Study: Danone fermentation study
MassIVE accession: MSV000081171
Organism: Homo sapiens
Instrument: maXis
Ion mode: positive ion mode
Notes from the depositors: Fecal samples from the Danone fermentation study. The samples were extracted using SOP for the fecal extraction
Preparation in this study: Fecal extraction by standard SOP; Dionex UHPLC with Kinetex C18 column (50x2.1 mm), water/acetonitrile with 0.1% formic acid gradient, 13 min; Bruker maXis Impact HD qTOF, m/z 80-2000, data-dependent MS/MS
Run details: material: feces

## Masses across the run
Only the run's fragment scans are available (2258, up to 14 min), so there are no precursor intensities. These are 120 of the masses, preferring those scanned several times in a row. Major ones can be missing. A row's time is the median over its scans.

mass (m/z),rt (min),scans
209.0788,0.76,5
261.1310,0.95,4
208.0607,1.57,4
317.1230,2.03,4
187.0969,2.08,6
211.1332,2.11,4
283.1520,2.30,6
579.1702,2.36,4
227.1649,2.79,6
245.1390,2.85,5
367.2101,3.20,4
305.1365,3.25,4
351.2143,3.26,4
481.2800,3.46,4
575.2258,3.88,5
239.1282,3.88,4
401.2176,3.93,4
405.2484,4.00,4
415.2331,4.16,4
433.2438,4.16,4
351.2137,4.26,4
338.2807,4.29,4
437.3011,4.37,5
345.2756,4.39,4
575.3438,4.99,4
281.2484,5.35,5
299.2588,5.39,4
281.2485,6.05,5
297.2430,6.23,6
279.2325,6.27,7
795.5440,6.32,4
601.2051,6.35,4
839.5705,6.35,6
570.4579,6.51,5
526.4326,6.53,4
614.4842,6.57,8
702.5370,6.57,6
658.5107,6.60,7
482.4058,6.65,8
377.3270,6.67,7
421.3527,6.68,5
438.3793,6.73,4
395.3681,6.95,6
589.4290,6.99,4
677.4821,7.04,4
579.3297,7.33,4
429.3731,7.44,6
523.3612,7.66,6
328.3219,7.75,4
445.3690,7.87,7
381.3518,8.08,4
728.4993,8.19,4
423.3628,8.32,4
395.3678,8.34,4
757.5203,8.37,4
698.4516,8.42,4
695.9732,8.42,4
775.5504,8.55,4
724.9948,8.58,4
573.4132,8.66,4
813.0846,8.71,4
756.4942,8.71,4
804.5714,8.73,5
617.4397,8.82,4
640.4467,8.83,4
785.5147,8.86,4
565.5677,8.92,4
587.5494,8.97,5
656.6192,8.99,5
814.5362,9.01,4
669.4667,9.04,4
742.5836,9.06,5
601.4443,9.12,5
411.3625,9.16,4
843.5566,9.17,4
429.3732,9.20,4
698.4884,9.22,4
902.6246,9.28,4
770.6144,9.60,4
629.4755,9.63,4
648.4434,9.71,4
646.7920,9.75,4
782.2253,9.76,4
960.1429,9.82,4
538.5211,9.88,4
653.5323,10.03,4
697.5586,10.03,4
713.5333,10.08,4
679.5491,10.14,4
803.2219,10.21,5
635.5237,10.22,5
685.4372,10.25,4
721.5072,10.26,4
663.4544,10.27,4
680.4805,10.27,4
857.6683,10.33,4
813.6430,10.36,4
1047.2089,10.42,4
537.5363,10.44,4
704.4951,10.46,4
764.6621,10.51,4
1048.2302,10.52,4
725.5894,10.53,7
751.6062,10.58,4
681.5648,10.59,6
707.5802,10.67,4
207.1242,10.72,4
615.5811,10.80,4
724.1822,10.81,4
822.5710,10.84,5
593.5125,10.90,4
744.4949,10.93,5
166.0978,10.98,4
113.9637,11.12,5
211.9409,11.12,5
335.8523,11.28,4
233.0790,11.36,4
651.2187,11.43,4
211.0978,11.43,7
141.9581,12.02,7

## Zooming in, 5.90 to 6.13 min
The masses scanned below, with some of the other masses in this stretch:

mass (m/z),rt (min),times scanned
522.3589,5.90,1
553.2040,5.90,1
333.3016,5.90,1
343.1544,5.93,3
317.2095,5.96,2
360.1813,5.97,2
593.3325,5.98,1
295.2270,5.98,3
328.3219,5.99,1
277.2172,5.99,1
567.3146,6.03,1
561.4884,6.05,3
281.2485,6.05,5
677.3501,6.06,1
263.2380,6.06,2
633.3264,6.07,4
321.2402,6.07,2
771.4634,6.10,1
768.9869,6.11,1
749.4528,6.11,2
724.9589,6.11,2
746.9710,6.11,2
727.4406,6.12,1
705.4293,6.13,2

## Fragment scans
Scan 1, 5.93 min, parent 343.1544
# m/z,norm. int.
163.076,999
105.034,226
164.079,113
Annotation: [M+H]+ of C20H22O5; probably Di(propylene glycol) dibenzoate, CC(COCC(C)OC(=O)c1ccccc1)OC(=O)c1ccccc1 or a near isomer. Class: Benzene and substituted derivatives.
Assigned peaks: 163.076 C10H11O2+; 105.034 C7H5O+
Chance of each structure for C20H22O5 [M+H]+: Di(propylene glycol) dibenzoate, CC(COCC(C)OC(=O)c1ccccc1)OC(=O)c1ccccc1 (0.34); 2-(2-benzoyloxypropoxy)propyl benzoate, CC(COC(=O)c1ccccc1)OCC(C)OC(=O)c1ccccc1 (0.11); 3-(3-benzoyloxypropoxy)propyl benzoate, O=C(OCCCOCCCOC(=O)c1ccccc1)c1ccccc1 (0.10); 2-(1-benzoyloxypropan-2-yloxy)propyl benzoate, CC(COC(=O)c1ccccc1)OC(C)COC(=O)c1ccccc1 (0.09); not listed (0.36)

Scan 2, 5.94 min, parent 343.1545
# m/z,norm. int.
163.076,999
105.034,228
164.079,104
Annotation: [M+H]+ of C20H22O5; probably Di(propylene glycol) dibenzoate, CC(COCC(C)OC(=O)c1ccccc1)OC(=O)c1ccccc1 or a near isomer. Class: Benzene and substituted derivatives.
Assigned peaks: 163.076 C10H11O2+; 105.034 C7H5O+
Chance of each structure for C20H22O5 [M+H]+: Di(propylene glycol) dibenzoate, CC(COCC(C)OC(=O)c1ccccc1)OC(=O)c1ccccc1 (0.34); 2-(2-benzoyloxypropoxy)propyl benzoate, CC(COC(=O)c1ccccc1)OCC(C)OC(=O)c1ccccc1 (0.11); 3-(3-benzoyloxypropoxy)propyl benzoate, O=C(OCCCOCCCOC(=O)c1ccccc1)c1ccccc1 (0.10); 2-(1-benzoyloxypropan-2-yloxy)propyl benzoate, CC(COC(=O)c1ccccc1)OC(C)COC(=O)c1ccccc1 (0.09); not listed (0.36)

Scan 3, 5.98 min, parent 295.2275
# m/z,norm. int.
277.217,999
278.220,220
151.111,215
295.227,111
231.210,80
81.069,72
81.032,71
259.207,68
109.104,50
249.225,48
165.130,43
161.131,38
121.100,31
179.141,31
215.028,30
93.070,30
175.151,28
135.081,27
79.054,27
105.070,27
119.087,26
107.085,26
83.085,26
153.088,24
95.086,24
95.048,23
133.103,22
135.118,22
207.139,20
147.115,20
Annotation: Likely the lipid FA 18:3;O (C18H30O3, [M+H]+).
Assigned peaks: 295.227 C18H31O3+ (precursor); 277.217 C18H29O2+ loss of H2O; 259.207 C18H27O+ loss of 2 H2O; 231.210 C17H27+ loss of CH2O2 + H2O; 151.111 C10H15O+; 81.069 C6H9+

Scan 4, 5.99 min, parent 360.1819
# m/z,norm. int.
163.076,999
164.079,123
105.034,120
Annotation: Elutes with scan 1, and the two masses fit one molecule, C20H22O5, as [M+H]+ there and [M+NH4]+ here. [M+NH4]+ of C20H22O5; best candidate, uncertain: Di(propylene glycol) dibenzoate, CC(COCC(C)OC(=O)c1ccccc1)OC(=O)c1ccccc1. Class: Benzene and substituted derivatives.
Assigned peaks: 163.076 C10H11O2+; 105.034 C7H5O+
Chance of each structure for C20H22O5 [M+NH4]+: Di(propylene glycol) dibenzoate, CC(COCC(C)OC(=O)c1ccccc1)OC(=O)c1ccccc1 (0.51); 2-(2-benzoyloxypropoxy)propyl benzoate, CC(COC(=O)c1ccccc1)OCC(C)OC(=O)c1ccccc1 (0.14); 2-(1-benzoyloxypropan-2-yloxy)propyl benzoate, CC(COC(=O)c1ccccc1)OC(C)COC(=O)c1ccccc1 (0.06); 3-(3-benzoyloxypropoxy)propyl benzoate, O=C(OCCCOCCCOC(=O)c1ccccc1)c1ccccc1 (0.04); not listed (0.25)

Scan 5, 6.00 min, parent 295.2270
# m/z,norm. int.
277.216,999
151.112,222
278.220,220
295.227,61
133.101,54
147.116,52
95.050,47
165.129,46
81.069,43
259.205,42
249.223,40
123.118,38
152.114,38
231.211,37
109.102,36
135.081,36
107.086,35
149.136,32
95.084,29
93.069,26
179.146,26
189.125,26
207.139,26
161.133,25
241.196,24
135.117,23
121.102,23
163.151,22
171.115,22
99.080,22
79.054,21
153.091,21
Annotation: Likely the lipid FA 18:3;O (C18H30O3, [M+H]+).
Assigned peaks: 295.227 C18H31O3+ (precursor); 277.216 C18H29O2+ loss of H2O; 259.205 C18H27O+ loss of 2 H2O; 165.129 C11H17O+; 151.112 C10H15O+; 133.101 C10H13+; 95.050 C6H7O+; 81.069 C6H9+

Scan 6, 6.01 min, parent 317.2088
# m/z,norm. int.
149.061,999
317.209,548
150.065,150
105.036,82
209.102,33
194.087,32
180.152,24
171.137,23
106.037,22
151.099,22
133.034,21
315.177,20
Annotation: Appears at about the same time as scan 3, and the two masses fit one molecule, C18H30O3, as [M+H]+ there and [M+Na]+ here. So this ion is probably C18H30NaO3+.
Assigned peaks: 317.209 C18H30NaO3+ (precursor); 149.061 C9H9O2+

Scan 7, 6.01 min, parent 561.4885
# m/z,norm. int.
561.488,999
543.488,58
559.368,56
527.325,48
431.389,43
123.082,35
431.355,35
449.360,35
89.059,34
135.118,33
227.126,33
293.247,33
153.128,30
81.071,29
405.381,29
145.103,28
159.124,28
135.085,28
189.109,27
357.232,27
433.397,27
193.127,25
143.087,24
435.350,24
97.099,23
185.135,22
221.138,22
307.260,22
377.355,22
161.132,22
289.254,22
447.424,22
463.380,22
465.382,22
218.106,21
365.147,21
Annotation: Ion formula probably C36H65O4+. This scan alone may not settle the call.

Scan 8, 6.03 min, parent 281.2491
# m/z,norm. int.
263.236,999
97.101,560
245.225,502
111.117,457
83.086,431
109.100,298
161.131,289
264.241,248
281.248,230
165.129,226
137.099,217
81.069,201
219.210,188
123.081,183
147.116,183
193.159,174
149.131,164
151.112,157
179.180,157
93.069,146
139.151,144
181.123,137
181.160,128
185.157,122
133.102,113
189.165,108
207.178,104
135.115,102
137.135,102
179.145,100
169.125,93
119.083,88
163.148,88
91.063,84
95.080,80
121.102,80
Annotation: The ion is C18H33O2+. This scan alone may not settle the call.

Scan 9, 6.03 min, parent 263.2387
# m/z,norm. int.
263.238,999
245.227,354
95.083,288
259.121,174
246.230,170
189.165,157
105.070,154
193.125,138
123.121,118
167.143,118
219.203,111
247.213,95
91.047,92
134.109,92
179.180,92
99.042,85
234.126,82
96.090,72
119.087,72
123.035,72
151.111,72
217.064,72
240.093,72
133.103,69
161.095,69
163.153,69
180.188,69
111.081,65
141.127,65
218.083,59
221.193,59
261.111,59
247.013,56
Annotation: The ion is C18H31O+. This scan alone may not settle the call.

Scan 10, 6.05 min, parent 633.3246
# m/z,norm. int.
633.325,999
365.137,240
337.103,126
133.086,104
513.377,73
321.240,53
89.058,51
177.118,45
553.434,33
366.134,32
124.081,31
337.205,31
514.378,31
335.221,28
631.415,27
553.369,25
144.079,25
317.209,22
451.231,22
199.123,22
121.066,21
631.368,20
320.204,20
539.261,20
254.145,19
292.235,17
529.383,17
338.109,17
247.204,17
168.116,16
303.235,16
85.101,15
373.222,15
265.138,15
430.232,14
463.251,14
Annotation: Precursor loses SO3 to 553.369. Fragments with one fitting formula: 85.101 C6H13+.

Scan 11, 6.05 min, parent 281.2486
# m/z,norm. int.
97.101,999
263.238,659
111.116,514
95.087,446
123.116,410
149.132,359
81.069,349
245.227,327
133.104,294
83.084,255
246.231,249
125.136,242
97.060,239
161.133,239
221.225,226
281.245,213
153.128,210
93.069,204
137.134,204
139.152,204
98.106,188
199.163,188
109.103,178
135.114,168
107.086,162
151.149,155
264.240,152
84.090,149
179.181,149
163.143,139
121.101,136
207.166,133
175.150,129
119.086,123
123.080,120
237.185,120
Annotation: The ion is C18H33O2+. This scan alone may not settle the call.

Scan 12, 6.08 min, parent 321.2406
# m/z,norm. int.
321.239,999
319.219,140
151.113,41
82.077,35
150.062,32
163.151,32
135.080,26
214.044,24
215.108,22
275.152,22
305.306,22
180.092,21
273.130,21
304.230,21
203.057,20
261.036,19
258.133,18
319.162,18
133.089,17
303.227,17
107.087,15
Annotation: Ion formula probably C18H34NaO3+. This scan alone may not settle the call.

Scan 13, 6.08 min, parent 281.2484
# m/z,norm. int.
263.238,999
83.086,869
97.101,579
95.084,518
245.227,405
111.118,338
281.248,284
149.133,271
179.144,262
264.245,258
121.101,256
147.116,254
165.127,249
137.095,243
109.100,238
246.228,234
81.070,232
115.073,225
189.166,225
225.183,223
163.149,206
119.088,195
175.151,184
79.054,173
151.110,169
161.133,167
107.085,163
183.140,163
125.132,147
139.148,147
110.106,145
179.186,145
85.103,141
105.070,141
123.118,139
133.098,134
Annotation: Ion C18H33O2+, likely [M+H]+ of C18H32O2; structure open. Class: Fatty Acyls.
Assigned peaks: 281.248 C18H33O2+ (precursor); 263.238 C18H31O+ loss of H2O; 245.227 C18H29+ loss of 2 H2O; 179.144 C12H19O+; 165.127 C11H17O+; 163.149 C12H19+; 149.133 C11H17+; 139.148 C10H19+; 125.132 C9H17+; 123.118 C9H15+; 121.101 C9H13+; 107.085 C8H11+; 105.070 C8H9+; 97.101 C7H13+; 83.086 C6H11+; 81.070 C6H9+; 79.054 C6H7+

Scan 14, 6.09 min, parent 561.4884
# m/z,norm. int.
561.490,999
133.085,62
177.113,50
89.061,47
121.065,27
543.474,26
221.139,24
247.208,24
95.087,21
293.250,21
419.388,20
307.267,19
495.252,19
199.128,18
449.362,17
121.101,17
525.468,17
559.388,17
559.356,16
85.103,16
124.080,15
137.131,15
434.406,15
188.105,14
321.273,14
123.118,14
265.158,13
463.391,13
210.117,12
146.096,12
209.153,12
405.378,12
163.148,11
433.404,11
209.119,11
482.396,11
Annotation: Ion formula probably C36H65O4+. This scan alone may not settle the call.

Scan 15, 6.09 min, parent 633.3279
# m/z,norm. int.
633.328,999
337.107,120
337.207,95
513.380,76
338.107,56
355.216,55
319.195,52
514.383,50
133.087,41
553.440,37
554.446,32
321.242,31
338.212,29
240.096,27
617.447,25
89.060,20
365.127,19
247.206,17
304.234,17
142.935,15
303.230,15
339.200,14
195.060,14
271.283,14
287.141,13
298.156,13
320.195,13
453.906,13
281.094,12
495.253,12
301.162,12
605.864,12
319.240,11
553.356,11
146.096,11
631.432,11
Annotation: Fragments with one fitting formula: 133.087 C6H13O3+, 89.060 C4H9O2+. Possible markers: 133.087 (polyethylene glycol unit), 89.060 (polyethylene glycol unit).

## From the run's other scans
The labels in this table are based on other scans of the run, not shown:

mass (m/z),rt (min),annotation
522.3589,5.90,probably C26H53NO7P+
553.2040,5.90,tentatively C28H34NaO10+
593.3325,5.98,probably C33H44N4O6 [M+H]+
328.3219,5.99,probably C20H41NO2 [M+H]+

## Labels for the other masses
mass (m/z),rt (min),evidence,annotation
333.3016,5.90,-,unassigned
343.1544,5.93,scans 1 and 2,"likely Di(propylene glycol) dibenzoate or an isomer, C20H22O5 [M+H]+, usually a lab contaminant"
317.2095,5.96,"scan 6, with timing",probably [M+Na]+ of the molecule that gives 295.2270 (likely FA 18:3;O)
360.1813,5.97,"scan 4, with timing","probably [M+NH4]+ of the molecule that gives 343.1544 (likely Di(propylene glycol) dibenzoate or an isomer), usually a lab contaminant"
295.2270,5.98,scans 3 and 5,"likely FA 18:3;O, C18H30O3 [M+H]+"
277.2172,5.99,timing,probably [M+H-H2O]+ of the molecule that gives 295.2270 (likely FA 18:3;O)
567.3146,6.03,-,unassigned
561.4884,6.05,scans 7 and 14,tentatively C36H65O4+
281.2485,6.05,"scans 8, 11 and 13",probably C18H32O2 [M+H]+
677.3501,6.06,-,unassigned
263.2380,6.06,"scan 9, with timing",probably [M+H-H2O]+ of the molecule that gives 281.2485 (C18H32O2)
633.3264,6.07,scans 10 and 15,unassigned
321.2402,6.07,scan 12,tentatively C18H34NaO3+
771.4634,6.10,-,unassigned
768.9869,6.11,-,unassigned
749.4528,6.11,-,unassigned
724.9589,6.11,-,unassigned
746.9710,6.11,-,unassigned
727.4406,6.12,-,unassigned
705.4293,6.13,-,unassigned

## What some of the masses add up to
- At 5.93 min, 2 masses probably come from one molecule, likely Di(propylene glycol) dibenzoate or an isomer (C20H22O5), usually a lab contaminant: 343.1544 [M+H]+ and 360.1813 [M+NH4]+.
- At 5.98 min, 3 masses probably come from one molecule, likely FA 18:3;O (C18H30O3): 295.2270 [M+H]+, 317.2095 [M+Na]+ and 277.2172 [M+H-H2O]+.
- At 6.05 min, 2 masses probably come from one molecule, C18H32O2: 281.2485 [M+H]+ and 263.2380 [M+H-H2O]+.